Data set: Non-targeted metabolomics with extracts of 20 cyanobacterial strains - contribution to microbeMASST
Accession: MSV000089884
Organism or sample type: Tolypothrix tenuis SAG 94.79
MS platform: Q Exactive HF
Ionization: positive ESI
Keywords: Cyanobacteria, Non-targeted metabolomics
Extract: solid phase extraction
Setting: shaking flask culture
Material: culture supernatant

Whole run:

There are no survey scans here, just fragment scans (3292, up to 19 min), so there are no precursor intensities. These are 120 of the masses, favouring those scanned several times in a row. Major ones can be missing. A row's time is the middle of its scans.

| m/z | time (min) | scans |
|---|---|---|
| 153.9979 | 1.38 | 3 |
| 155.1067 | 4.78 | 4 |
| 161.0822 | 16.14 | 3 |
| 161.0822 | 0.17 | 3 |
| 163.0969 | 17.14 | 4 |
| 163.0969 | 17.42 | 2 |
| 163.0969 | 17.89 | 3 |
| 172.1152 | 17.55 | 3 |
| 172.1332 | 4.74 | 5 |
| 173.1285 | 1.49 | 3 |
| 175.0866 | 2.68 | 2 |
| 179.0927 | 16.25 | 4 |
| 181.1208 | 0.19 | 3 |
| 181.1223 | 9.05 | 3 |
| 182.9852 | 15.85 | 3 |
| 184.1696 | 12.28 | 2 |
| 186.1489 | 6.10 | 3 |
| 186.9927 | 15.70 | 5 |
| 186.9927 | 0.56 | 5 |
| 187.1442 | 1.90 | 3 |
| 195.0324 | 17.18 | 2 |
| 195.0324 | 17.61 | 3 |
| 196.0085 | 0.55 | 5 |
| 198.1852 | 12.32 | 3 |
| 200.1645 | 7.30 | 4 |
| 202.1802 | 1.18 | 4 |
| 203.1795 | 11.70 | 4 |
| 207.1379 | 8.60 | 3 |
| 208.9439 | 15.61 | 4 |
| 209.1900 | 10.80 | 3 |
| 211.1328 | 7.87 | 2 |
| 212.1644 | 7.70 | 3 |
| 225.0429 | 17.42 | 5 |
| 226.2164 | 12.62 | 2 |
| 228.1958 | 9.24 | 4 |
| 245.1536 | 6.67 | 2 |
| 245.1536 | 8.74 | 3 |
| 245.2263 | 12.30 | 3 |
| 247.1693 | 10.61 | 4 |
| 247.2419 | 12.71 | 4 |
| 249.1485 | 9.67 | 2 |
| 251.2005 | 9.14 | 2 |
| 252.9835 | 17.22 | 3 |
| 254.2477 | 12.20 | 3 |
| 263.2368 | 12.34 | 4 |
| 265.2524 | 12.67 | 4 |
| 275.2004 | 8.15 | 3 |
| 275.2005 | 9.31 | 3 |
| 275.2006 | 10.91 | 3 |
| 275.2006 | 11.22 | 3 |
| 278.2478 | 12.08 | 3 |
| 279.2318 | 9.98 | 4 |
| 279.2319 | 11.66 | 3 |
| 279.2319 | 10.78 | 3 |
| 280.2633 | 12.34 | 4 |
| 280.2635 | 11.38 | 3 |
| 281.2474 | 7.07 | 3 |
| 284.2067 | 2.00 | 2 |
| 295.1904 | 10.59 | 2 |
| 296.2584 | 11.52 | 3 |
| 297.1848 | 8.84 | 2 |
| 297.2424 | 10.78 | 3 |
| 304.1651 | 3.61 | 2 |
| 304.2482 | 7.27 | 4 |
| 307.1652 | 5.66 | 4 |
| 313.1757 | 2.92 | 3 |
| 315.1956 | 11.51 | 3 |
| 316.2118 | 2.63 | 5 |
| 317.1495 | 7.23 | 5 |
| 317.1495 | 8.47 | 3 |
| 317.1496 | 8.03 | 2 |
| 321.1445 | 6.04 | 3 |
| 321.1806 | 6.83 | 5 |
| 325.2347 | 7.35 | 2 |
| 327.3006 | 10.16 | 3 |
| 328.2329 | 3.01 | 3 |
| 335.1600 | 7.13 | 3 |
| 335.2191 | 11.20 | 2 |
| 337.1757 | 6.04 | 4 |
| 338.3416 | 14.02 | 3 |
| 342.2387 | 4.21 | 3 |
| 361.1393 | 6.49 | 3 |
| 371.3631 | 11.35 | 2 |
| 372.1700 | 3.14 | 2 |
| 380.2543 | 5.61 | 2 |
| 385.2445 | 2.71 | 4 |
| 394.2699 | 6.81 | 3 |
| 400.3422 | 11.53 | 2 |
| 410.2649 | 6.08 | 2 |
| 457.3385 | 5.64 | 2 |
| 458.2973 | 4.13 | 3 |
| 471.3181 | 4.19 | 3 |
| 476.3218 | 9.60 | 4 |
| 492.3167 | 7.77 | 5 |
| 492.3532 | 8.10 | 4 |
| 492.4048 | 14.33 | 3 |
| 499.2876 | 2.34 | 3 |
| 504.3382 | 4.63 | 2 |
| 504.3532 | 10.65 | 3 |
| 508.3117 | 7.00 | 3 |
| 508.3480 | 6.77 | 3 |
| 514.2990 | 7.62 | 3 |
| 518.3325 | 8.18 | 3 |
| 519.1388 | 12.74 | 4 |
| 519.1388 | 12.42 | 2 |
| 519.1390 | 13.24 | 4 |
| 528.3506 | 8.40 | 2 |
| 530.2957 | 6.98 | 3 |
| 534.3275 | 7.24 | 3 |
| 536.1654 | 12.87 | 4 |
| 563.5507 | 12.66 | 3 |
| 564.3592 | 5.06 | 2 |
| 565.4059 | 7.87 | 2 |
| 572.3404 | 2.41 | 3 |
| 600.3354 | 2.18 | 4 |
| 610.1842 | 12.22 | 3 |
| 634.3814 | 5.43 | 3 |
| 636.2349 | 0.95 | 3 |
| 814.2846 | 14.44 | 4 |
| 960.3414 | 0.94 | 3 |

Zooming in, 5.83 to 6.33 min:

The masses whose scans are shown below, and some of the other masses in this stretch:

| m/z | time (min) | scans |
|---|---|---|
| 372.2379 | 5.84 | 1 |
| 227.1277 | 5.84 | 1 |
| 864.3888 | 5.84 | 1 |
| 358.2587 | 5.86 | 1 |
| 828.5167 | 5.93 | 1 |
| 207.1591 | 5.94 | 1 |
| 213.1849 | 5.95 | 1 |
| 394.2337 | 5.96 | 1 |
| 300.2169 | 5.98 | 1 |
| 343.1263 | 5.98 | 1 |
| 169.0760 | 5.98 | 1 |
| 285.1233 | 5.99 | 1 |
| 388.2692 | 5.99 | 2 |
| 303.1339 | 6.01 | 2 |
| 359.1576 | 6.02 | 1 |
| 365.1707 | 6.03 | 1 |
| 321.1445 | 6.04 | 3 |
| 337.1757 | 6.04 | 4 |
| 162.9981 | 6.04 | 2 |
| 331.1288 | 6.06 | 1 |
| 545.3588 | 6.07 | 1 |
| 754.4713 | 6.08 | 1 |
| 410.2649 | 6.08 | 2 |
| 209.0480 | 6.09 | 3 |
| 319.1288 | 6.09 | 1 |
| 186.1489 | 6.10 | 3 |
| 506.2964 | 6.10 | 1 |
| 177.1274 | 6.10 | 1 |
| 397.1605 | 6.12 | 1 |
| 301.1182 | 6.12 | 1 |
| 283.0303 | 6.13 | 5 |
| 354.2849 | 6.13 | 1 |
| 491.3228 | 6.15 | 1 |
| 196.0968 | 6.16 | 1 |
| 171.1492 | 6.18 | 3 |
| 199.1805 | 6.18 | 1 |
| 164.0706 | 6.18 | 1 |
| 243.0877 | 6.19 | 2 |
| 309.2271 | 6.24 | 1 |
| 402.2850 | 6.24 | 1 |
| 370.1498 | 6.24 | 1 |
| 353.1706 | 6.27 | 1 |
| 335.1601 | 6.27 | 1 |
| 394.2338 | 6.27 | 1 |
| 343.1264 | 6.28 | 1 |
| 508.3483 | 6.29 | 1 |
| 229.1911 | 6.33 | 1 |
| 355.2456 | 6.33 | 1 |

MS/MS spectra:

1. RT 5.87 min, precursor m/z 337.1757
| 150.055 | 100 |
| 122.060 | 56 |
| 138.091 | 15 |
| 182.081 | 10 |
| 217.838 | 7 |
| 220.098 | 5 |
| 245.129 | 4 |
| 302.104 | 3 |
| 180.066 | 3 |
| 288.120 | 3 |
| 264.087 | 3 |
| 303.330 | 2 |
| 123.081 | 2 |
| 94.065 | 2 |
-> Candidate ion formulas, none certain: C17H25N2O5+ 0.62. If right, neutral C17H24N2O5, [M+H]+. If C17H25N2O5+: assigned ions: 220.098 C12H14NO3+, 182.081 C9H12NO3+, 150.055 C8H8NO2+, 138.091 C8H12NO+, 122.060 C7H8NO+. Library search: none.

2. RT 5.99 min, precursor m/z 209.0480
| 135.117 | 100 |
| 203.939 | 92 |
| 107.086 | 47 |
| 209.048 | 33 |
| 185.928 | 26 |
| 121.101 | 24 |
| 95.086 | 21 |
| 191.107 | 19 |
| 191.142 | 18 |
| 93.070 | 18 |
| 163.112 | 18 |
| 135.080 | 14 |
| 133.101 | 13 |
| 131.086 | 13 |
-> Likely inorganic or metal-containing ion. This scan alone may not settle the call. (p = 0.78)

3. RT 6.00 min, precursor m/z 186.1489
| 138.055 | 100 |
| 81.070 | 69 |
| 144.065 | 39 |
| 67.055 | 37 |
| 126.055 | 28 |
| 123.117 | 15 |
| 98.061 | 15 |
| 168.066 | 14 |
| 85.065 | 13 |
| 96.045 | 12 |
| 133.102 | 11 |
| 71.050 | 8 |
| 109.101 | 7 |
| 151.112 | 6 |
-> C10H20NO2+; most likely C10H19NO2 as [M+H]+. No structure assigned.

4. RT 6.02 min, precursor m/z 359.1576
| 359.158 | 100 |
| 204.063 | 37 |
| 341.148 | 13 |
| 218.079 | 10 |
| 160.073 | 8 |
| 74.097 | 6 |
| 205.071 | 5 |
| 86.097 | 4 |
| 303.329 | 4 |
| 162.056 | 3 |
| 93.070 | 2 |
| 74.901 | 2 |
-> Tentative composition C17H24N2NaO5+. (p = 0.71).
Peaks: 359.158 precursor; 341.148 C17H22N2NaO4+ loss of H2O; 218.079 C10H13NNaO3+; 205.071 C9H12NNaO3+•; 204.063 C9H11NNaO3+; 162.056 C9H8NO2+; 160.073 C8H11NNaO+; 93.070 C7H9+; 86.097 C5H12N+; 74.097 C4H12N+

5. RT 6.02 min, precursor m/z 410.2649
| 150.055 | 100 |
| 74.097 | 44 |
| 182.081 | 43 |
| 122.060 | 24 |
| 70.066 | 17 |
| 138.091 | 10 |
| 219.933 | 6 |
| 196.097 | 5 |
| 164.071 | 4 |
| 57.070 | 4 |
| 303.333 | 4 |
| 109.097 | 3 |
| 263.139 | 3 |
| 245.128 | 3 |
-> Small ions: 150.055 C8H8NO2+, 138.091 C8H12NO+, 122.060 C7H8NO+, 74.097 C4H12N+. Formula: undetermined. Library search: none.

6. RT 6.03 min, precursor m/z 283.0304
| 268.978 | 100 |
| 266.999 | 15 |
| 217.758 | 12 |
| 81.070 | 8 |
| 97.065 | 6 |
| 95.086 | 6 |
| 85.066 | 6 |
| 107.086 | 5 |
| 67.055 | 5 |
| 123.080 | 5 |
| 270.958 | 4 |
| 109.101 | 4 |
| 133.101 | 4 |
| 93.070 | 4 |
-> Small ions: 81.070 C6H9+. Formula: undetermined. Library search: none.

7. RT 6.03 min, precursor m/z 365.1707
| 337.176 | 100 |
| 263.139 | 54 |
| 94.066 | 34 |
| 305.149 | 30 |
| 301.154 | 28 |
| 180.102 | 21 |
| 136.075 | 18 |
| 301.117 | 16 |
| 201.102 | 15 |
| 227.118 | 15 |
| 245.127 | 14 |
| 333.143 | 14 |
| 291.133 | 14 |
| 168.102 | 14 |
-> Neutral losses: CO to 337.176, C2H4O2 to 305.149, CH2O2 + H2O to 301.154. Small ions: 94.066 C6H8N+. Formula: undetermined. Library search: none.

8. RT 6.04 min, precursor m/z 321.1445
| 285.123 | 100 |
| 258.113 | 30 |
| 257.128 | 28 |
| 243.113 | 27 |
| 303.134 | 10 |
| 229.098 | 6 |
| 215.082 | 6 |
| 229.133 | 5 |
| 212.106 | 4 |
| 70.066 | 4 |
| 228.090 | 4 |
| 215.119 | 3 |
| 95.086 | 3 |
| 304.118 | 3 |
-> C16H21N2O5+; most likely C16H20N2O5 as [M+H]+. No structure assigned. (p = 0.88).
Peaks: 303.134 C16H19N2O4+ loss of H2O; 285.123 C16H17N2O3+ loss of 2 H2O; 258.113 C15H16NO3+ loss of CH5NO2; 257.128 C15H17N2O2+ loss of CH2O2 + H2O; 243.113 C14H15N2O2+ loss of C2H6O3; 229.098 C13H13N2O2+ loss of C3H8O3; 215.082 C12H11N2O2+

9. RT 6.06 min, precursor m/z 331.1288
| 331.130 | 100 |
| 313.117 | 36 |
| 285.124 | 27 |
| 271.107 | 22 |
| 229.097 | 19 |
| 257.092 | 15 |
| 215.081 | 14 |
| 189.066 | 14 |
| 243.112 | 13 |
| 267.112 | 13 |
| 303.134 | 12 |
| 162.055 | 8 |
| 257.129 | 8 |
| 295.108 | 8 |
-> Ion formula C17H19N2O5+; adduct and structure open. (p = 0.99).
Peaks: 331.130 precursor; 303.134 C16H19N2O4+ loss of CO; 295.108 C17H15N2O3+ loss of 2 H2O; 285.124 C16H17N2O3+ loss of CH2O2; 271.107 C15H15N2O3+ loss of C2H4O2; 257.129 C15H17N2O2+ loss of C2H2O3; 257.092 C14H13N2O3+ loss of C3H6O2; 229.097 C13H13N2O2+; 215.081 C12H11N2O2+; 189.066 C10H9N2O2+; 162.055 C9H8NO2+

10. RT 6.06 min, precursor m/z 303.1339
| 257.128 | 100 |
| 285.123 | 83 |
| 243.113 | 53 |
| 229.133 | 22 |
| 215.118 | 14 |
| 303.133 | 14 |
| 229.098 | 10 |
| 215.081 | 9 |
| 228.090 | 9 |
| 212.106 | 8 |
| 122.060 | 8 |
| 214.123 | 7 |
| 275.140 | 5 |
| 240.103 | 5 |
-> Comes out with scan 8, and together they fit one molecule, C16H20N2O5, as [M+H]+ there and [M+H-H2O]+ here. So this ion is probably C16H19N2O4+.
Peaks: 303.133 precursor; 285.123 C16H17N2O3+ loss of H2O; 275.140 C15H19N2O3+ loss of CO; 257.128 C15H17N2O2+ loss of CH2O2; 243.113 C14H15N2O2+ loss of C2H4O2; 240.103 C15H14NO2+ loss of CH5NO2; 229.098 C13H13N2O2+ loss of C3H6O2; 215.118 C13H15N2O+ loss of C3H4O3; 215.081 C12H11N2O2+ loss of C4H8O2; 214.123 C14H16NO+ loss of C2H3NO3; 122.060 C7H8NO+
Candidates for C16H18N2O4 [M+H]+, with the chance of each: C=CC1=C(C)C(=CC2=C(C)C(CCC(=O)O)C(=O)N2)NC1=O, p=0.26; C=CC1=C(C)C(=O)NC1=CC1=C(C)C(CCC(=O)O)C(=O)N1, p=0.26; other, p=0.48

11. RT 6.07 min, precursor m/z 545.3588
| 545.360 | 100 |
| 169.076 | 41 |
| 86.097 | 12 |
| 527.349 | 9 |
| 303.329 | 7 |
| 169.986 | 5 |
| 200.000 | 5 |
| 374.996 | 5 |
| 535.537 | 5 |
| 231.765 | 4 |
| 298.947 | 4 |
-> Neutral losses: H2O to 527.349. Candidate ion formulas, none certain: C31H49N2O6+ 0.88. If right, neutral C31H48N2O6, [M+H]+. If C31H49N2O6+: assigned ions: 527.349 C31H47N2O5+, 169.076 C11H9N2+, 86.097 C5H12N+. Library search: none.

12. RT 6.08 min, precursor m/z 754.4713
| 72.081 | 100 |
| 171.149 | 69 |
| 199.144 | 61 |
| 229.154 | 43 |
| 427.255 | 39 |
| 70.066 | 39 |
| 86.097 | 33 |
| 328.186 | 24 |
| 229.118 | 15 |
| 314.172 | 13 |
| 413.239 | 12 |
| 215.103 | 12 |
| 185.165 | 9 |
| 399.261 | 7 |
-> Small ions: 171.149 C9H19N2O+, 86.097 C5H12N+, 72.081 C4H10N+, 70.066 C4H8N+. Formula: undetermined. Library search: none.

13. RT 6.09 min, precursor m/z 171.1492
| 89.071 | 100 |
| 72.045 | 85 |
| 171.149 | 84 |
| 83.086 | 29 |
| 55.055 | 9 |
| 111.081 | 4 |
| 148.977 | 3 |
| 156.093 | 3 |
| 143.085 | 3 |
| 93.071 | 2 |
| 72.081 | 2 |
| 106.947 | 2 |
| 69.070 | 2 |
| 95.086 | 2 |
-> C9H19N2O+; most likely C9H18N2O as [M+H]+. No structure assigned. (p = 0.90).
Peaks: 171.149 precursor; 89.071 C3H9N2O+ loss of C6H10; 83.086 C6H11+ loss of C3H8N2O; 72.045 C3H6NO+ loss of C6H13N; 55.055 C4H7+
Candidates for C9H18N2O [M+H]+, with the chance of each: 3-Cyclohexyl-1,1-dimethylurea, CN(C)C(=O)NC1CCCCC1, p=0.28; other, p=0.72

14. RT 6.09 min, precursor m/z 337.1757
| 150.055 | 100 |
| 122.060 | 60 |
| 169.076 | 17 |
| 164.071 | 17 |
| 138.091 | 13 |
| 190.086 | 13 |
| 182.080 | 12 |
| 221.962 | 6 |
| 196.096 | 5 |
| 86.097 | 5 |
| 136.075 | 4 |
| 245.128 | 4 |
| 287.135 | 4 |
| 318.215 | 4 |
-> Tentative composition C17H25N2O5+. This ion alone may not settle the call. (p = 0.69).
Peaks: 245.128 C14H17N2O2+ loss of C3H8O3; 169.076 C11H9N2+; 164.071 C9H10NO2+; 150.055 C8H8NO2+; 138.091 C8H12NO+; 122.060 C7H8NO+; 86.097 C5H12N+

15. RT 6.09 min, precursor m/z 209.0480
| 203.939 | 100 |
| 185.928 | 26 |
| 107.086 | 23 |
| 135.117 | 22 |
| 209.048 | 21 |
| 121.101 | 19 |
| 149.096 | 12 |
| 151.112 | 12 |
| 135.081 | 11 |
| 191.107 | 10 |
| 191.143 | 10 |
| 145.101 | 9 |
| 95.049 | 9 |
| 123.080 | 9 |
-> Likely inorganic or metal-containing ion. This scan alone may not settle the call. (p = 0.78)

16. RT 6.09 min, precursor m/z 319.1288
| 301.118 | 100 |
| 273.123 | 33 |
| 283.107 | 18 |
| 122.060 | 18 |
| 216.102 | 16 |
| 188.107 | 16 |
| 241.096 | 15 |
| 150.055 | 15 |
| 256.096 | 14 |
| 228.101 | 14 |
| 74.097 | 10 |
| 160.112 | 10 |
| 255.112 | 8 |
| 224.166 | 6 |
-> C16H19N2O5+; most likely C16H18N2O5 as [M+H]+. No structure assigned. (p = 0.92).
Peaks: 301.118 C16H17N2O4+ loss of H2O; 283.107 C16H15N2O3+ loss of 2 H2O; 273.123 C15H17N2O3+ loss of CH2O2; 216.102 C13H14NO2+; 188.107 C12H14NO+; 160.112 C11H14N+; 150.055 C8H8NO2+; 122.060 C7H8NO+; 74.097 C4H12N+

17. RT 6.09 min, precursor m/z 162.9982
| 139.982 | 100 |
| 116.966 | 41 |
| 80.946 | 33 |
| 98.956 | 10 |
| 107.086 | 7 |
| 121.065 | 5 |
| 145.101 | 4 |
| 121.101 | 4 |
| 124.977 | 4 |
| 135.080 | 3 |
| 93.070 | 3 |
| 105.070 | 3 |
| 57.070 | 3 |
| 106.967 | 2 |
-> Likely inorganic or metal-containing ion. (p = 0.80)

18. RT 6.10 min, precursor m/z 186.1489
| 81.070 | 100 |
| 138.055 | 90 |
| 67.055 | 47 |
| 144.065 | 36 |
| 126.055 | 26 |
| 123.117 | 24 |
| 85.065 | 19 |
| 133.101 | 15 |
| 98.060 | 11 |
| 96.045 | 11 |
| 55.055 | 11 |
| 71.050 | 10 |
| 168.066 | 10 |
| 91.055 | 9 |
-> C10H20NO2+; most likely C10H19NO2 as [M+H]+. No structure assigned. (p = 0.76).
Peaks: 133.101 C10H13+ loss of 2 H2O + NH3; 123.117 C9H15+ loss of CH5NO2; 98.060 C5H8NO+ loss of C5H12O; 96.045 C5H6NO+; 91.055 C7H7+; 85.065 C5H9O+; 81.070 C6H9+; 71.050 C4H7O+; 67.055 C5H7+; 55.055 C4H7+
Candidates for C10H19NO2 [M+H]+, with the chance of each: Atagabalin, CC1CC(CN)(CC(=O)O)CC1C, p=0.10; other, p=0.90

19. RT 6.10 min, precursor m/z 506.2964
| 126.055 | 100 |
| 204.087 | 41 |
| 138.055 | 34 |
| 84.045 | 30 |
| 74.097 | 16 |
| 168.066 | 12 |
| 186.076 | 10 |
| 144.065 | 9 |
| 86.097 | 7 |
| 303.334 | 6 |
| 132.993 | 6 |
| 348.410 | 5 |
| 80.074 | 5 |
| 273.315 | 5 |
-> C25H40N5O6+; most likely C25H39N5O6 as [M+H]+. No structure assigned. This scan alone may not settle the call. (p = 0.73).
Peaks: 204.087 C8H14NO5+; 186.076 C8H12NO4+; 168.066 C8H10NO3+; 144.065 C6H10NO3+; 138.055 C7H8NO2+; 126.055 C6H8NO2+; 86.097 C5H12N+; 84.045 C4H6NO+; 74.097 C4H12N+

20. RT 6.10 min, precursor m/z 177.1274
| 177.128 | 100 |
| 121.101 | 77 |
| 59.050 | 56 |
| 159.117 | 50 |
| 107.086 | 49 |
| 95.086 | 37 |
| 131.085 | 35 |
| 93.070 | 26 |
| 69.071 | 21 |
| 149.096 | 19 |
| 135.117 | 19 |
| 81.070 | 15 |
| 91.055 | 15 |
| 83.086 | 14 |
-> Ion formula C12H17O+; adduct and structure open. (p = 1.00).
Peaks: 177.128 precursor; 159.117 C12H15+ loss of H2O; 149.096 C10H13O+ loss of C2H4; 135.117 C10H15+ loss of C2H2O; 131.085 C10H11+ loss of C2H6O; 121.101 C9H13+ loss of C3H4O; 107.086 C8H11+ loss of C4H6O; 95.086 C7H11+ loss of C5H6O; 93.070 C7H9+ loss of C5H8O; 91.055 C7H7+ loss of C5H10O; 83.086 C6H11+ loss of C6H6O; 81.070 C6H9+ loss of C6H8O; 69.071 C5H9+; 59.050 C3H7O+

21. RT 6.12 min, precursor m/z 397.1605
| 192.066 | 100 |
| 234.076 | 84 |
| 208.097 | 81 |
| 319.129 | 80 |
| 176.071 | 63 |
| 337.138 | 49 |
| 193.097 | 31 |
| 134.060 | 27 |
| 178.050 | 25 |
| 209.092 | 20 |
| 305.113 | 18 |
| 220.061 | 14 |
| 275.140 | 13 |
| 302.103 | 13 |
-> C18H25N2O8+; most likely C18H24N2O8 as [M+H]+. No structure assigned. (p = 0.77).
Peaks: 319.129 C16H19N2O5+ loss of C2H6O3; 305.113 C15H17N2O5+ loss of C3H8O3; 302.103 C16H16NO5+; 275.140 C15H19N2O3+; 234.076 C12H12NO4+; 220.061 C11H10NO4+; 209.092 C10H13N2O3+; 208.097 C11H14NO3+; 193.097 C10H13N2O2+; 192.066 C10H10NO3+; 178.050 C9H8NO3+; 176.071 C10H10NO2+; 134.060 C8H8NO+

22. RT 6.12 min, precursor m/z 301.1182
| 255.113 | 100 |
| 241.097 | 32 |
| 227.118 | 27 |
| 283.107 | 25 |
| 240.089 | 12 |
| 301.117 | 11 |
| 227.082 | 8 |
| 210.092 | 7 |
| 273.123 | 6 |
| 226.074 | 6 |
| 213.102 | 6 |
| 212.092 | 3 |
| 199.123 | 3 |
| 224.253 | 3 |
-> Appears at about the same time as scan 16, and together they fit one molecule, C16H18N2O5, as [M+H]+ there and [M+H-H2O]+ here. The ion is then C16H17N2O4+.
Peaks: 301.117 precursor; 255.113 C15H15N2O2+ loss of CH2O2; 241.097 C14H13N2O2+ loss of C2H4O2; 240.089 C14H12N2O2+•; 227.118 C14H15N2O+ loss of C2H2O3; 227.082 C13H11N2O2+ loss of C3H6O2; 213.102 C13H13N2O+ loss of C3H4O3; 210.092 C14H12NO+ loss of C2H5NO3

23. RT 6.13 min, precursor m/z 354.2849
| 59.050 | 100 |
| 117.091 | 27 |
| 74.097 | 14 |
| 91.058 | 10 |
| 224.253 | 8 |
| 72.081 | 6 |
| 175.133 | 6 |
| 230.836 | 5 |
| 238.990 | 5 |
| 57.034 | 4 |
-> C17H40NO6+; most likely C17H36O6 as [M+NH4]+. No structure assigned. (p = 0.93). Likely class: Organooxygen compounds.
Peaks: 175.133 C9H19O3+; 117.091 C6H13O2+; 59.050 C3H7O+; 57.034 C3H5O+
Candidates for C17H36O6 [M+NH4]+, with the chance of each: CCOCC(C)OCC(C)OCC(C)OCC(C)OCC(C)O, p=0.46; CCOC(C)COC(C)COC(C)COC(C)COC(C)CO, p=0.29; other, p=0.25

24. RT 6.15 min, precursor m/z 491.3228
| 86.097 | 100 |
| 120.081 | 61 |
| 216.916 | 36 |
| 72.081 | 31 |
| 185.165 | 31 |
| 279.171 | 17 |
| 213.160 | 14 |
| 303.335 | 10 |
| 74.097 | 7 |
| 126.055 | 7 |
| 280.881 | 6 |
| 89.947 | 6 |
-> Tentatively CC(C)CC(N)C(=O)NC(CC(C)C)C(=O)NC(C(=O)NC(Cc1ccccc1)C(=O)O)C(C)C or a related isomer (C26H42N4O5, [M+H]+). (p = 0.53). Likely class: Polypeptides.
Peaks: 279.171 C15H23N2O3+; 213.160 C11H21N2O2+; 185.165 C10H21N2O+; 126.055 C6H8NO2+; 120.081 C8H10N+; 86.097 C5H12N+; 74.097 C4H12N+; 72.081 C4H10N+

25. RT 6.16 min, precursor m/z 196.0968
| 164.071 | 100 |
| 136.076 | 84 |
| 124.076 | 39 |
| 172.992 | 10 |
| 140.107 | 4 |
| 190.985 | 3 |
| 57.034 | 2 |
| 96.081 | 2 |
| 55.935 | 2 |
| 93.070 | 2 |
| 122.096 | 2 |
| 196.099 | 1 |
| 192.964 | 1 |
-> Ion formula C10H14NO3+; adduct and structure open. (p = 0.98).
Peaks: 196.099 precursor; 164.071 C9H10NO2+ loss of CH4O; 136.076 C8H10NO+ loss of C2H4O2; 124.076 C7H10NO+ loss of C3H4O2

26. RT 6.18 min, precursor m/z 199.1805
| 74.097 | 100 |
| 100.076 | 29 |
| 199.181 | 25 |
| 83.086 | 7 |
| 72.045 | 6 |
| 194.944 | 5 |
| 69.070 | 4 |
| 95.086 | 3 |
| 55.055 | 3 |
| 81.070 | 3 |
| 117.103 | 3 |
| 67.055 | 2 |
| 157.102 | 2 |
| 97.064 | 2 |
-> C11H23N2O+; most likely C11H22N2O as [M+H]+. No structure assigned. (p = 0.95). Likely class: Organic carbonic acids and derivatives.
Peaks: 199.181 precursor; 100.076 C5H10NO+ loss of C6H13N; 83.086 C6H11+; 74.097 C4H12N+; 72.045 C3H6NO+; 69.070 C5H9+
Candidates for C11H22N2O [M+H]+, with the chance of each: 3-cyclohexyl-1,1-diethylurea, CCN(CC)C(=O)NC1CCCCC1, p=0.20; other, p=0.80

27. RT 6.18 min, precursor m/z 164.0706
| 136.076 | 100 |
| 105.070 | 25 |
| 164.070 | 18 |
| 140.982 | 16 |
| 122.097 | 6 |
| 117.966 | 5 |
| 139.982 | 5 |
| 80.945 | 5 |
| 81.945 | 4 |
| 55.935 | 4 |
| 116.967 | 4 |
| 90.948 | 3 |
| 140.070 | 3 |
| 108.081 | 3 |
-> Ion formula C9H10NO2+; adduct and structure open. Possibly formed in the source. (p = 0.93).
Peaks: 164.070 precursor; 136.076 C8H10NO+ loss of CO; 105.070 C8H9+ loss of CHNO2

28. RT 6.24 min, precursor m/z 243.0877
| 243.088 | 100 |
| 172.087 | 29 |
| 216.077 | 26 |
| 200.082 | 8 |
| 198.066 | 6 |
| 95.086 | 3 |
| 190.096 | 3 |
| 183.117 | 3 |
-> Putatively lumichrome (C12H10N4O2, [M+H]+): Cc1cc2nc3nc(O)nc(O)c3nc2cc1C Regioisomers cannot be ruled out by MS2. Class: Organoheterocyclic compounds / Pteridines and derivatives.
Peaks: 243.088 precursor; 216.077 C11H10N3O2+ loss of HCN; 200.082 C11H10N3O+ loss of HNCO; 198.066 C11H8N3O+ loss of CH3NO; 172.087 C10H10N3+ loss of C2HNO2

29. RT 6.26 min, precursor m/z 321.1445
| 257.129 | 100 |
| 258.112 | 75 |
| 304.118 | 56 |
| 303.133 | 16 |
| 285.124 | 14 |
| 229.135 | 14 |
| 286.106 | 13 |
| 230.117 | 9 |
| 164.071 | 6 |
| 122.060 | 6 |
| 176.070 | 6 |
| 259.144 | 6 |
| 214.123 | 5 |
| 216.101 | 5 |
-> Ion formula C16H21N2O5+; adduct and structure open. (p = 1.00).
Peaks: 304.118 C16H18NO5+ loss of NH3; 285.124 C16H17N2O3+ loss of 2 H2O; 258.112 C15H16NO3+ loss of CH5NO2; 257.129 C15H17N2O2+ loss of CH2O2 + H2O; 230.117 C14H16NO2+ loss of C2H5NO3; 229.135 C14H17N2O+ loss of C2H4O4; 214.123 C14H16NO+; 176.070 C10H10NO2+; 164.071 C9H10NO2+; 122.060 C7H8NO+

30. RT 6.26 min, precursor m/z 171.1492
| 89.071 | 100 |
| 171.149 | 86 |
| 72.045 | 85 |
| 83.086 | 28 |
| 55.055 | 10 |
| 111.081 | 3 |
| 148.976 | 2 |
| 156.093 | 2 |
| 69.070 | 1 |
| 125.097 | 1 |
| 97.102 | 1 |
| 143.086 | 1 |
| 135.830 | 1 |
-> C9H19N2O+; most likely C9H18N2O as [M+H]+. No structure assigned. (p = 0.90).
Peaks: 171.149 precursor; 89.071 C3H9N2O+ loss of C6H10; 83.086 C6H11+ loss of C3H8N2O; 72.045 C3H6NO+ loss of C6H13N; 55.055 C4H7+
Candidates for C9H18N2O [M+H]+, with the chance of each: 3-Cyclohexyl-1,1-dimethylurea, CN(C)C(=O)NC1CCCCC1, p=0.28; other, p=0.72

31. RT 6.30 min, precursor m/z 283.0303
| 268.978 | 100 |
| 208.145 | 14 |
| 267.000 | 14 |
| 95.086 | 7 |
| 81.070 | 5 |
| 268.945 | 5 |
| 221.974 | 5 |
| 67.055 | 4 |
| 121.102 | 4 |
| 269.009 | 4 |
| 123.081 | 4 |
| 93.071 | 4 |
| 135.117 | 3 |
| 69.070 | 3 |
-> Small ions: 81.070 C6H9+. Formula: undetermined. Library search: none.

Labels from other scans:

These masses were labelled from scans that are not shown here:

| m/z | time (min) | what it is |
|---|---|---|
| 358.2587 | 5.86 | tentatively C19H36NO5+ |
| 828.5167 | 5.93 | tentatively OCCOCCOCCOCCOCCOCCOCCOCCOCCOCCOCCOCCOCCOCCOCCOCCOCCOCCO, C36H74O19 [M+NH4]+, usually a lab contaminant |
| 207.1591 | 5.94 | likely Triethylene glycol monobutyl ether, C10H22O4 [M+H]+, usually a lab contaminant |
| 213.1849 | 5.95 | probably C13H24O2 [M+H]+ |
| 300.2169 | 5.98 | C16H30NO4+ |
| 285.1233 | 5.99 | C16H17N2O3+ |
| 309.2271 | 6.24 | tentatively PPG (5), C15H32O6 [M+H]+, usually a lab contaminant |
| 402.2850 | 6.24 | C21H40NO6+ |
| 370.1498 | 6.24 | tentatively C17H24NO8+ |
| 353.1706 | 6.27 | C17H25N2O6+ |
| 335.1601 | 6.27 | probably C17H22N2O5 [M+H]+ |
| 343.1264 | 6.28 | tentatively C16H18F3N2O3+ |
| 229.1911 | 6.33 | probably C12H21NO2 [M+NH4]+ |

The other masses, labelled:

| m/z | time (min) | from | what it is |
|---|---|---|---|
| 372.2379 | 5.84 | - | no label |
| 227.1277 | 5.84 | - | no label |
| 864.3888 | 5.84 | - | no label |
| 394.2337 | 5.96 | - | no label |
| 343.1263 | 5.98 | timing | probably [M+Na]+ of the molecule that gives 321.1445 (C16H20N2O5) |
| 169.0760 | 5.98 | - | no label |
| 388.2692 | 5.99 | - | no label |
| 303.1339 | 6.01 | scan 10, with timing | probably [M+H-H2O]+ of the molecule that gives 321.1445 (C16H20N2O5) |
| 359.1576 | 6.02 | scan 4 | tentatively C17H24N2NaO5+ |
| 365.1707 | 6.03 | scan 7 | no label |
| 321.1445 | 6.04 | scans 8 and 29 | probably C16H20N2O5 [M+H]+ |
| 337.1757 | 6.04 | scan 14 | tentatively C17H25N2O5+ |
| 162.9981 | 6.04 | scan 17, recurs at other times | probably an inorganic or metal-containing ion (perhaps background, or a peak's tail) |
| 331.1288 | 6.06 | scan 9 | C17H19N2O5+ |
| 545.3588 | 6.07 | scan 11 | no label |
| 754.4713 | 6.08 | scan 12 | no label |
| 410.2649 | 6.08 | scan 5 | no label |
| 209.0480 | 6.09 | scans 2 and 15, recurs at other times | probably an inorganic or metal-containing ion (perhaps background, or a peak's tail) |
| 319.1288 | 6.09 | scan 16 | probably C16H18N2O5 [M+H]+ |
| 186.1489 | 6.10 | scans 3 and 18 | probably C10H19NO2 [M+H]+ |
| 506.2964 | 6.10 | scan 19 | probably C25H39N5O6 [M+H]+ |
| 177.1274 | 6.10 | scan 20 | C12H17O+ |
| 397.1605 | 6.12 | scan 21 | probably C18H24N2O8 [M+H]+ |
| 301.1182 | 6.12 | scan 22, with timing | probably [M+H-H2O]+ of the molecule that gives 319.1288 (C16H18N2O5) |
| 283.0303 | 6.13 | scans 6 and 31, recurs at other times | no label (perhaps background, or a peak's tail) |
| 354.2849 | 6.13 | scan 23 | probably C17H36O6 [M+NH4]+ |
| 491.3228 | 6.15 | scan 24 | tentatively CC(C)CC(N)C(=O)NC(CC(C)C)C(=O)NC(C(=O)NC(Cc1ccccc1)C(=O)O)C(C)C or an isomer, C26H42N4O5 [M+H]+ |
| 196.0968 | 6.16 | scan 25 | C10H14NO3+ |
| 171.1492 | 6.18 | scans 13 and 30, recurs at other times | probably C9H18N2O [M+H]+ (perhaps background, or a peak's tail) |
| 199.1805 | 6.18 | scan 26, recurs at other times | probably C11H22N2O [M+H]+ (perhaps background, or a peak's tail) |
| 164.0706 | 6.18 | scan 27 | probably C9H10NO2+ |
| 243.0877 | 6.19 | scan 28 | putatively lumichrome, C12H10N4O2 [M+H]+ |
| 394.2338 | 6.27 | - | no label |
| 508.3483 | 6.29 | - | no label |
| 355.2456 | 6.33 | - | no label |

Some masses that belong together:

- At 6.04 min, 3 masses probably come from one molecule, C16H20N2O5: 321.1445 [M+H]+, 343.1263 [M+Na]+ and 303.1339 [M+H-H2O]+.
- At 6.09 min, 2 masses probably come from one molecule, C16H18N2O5: 319.1288 [M+H]+ and 301.1182 [M+H-H2O]+.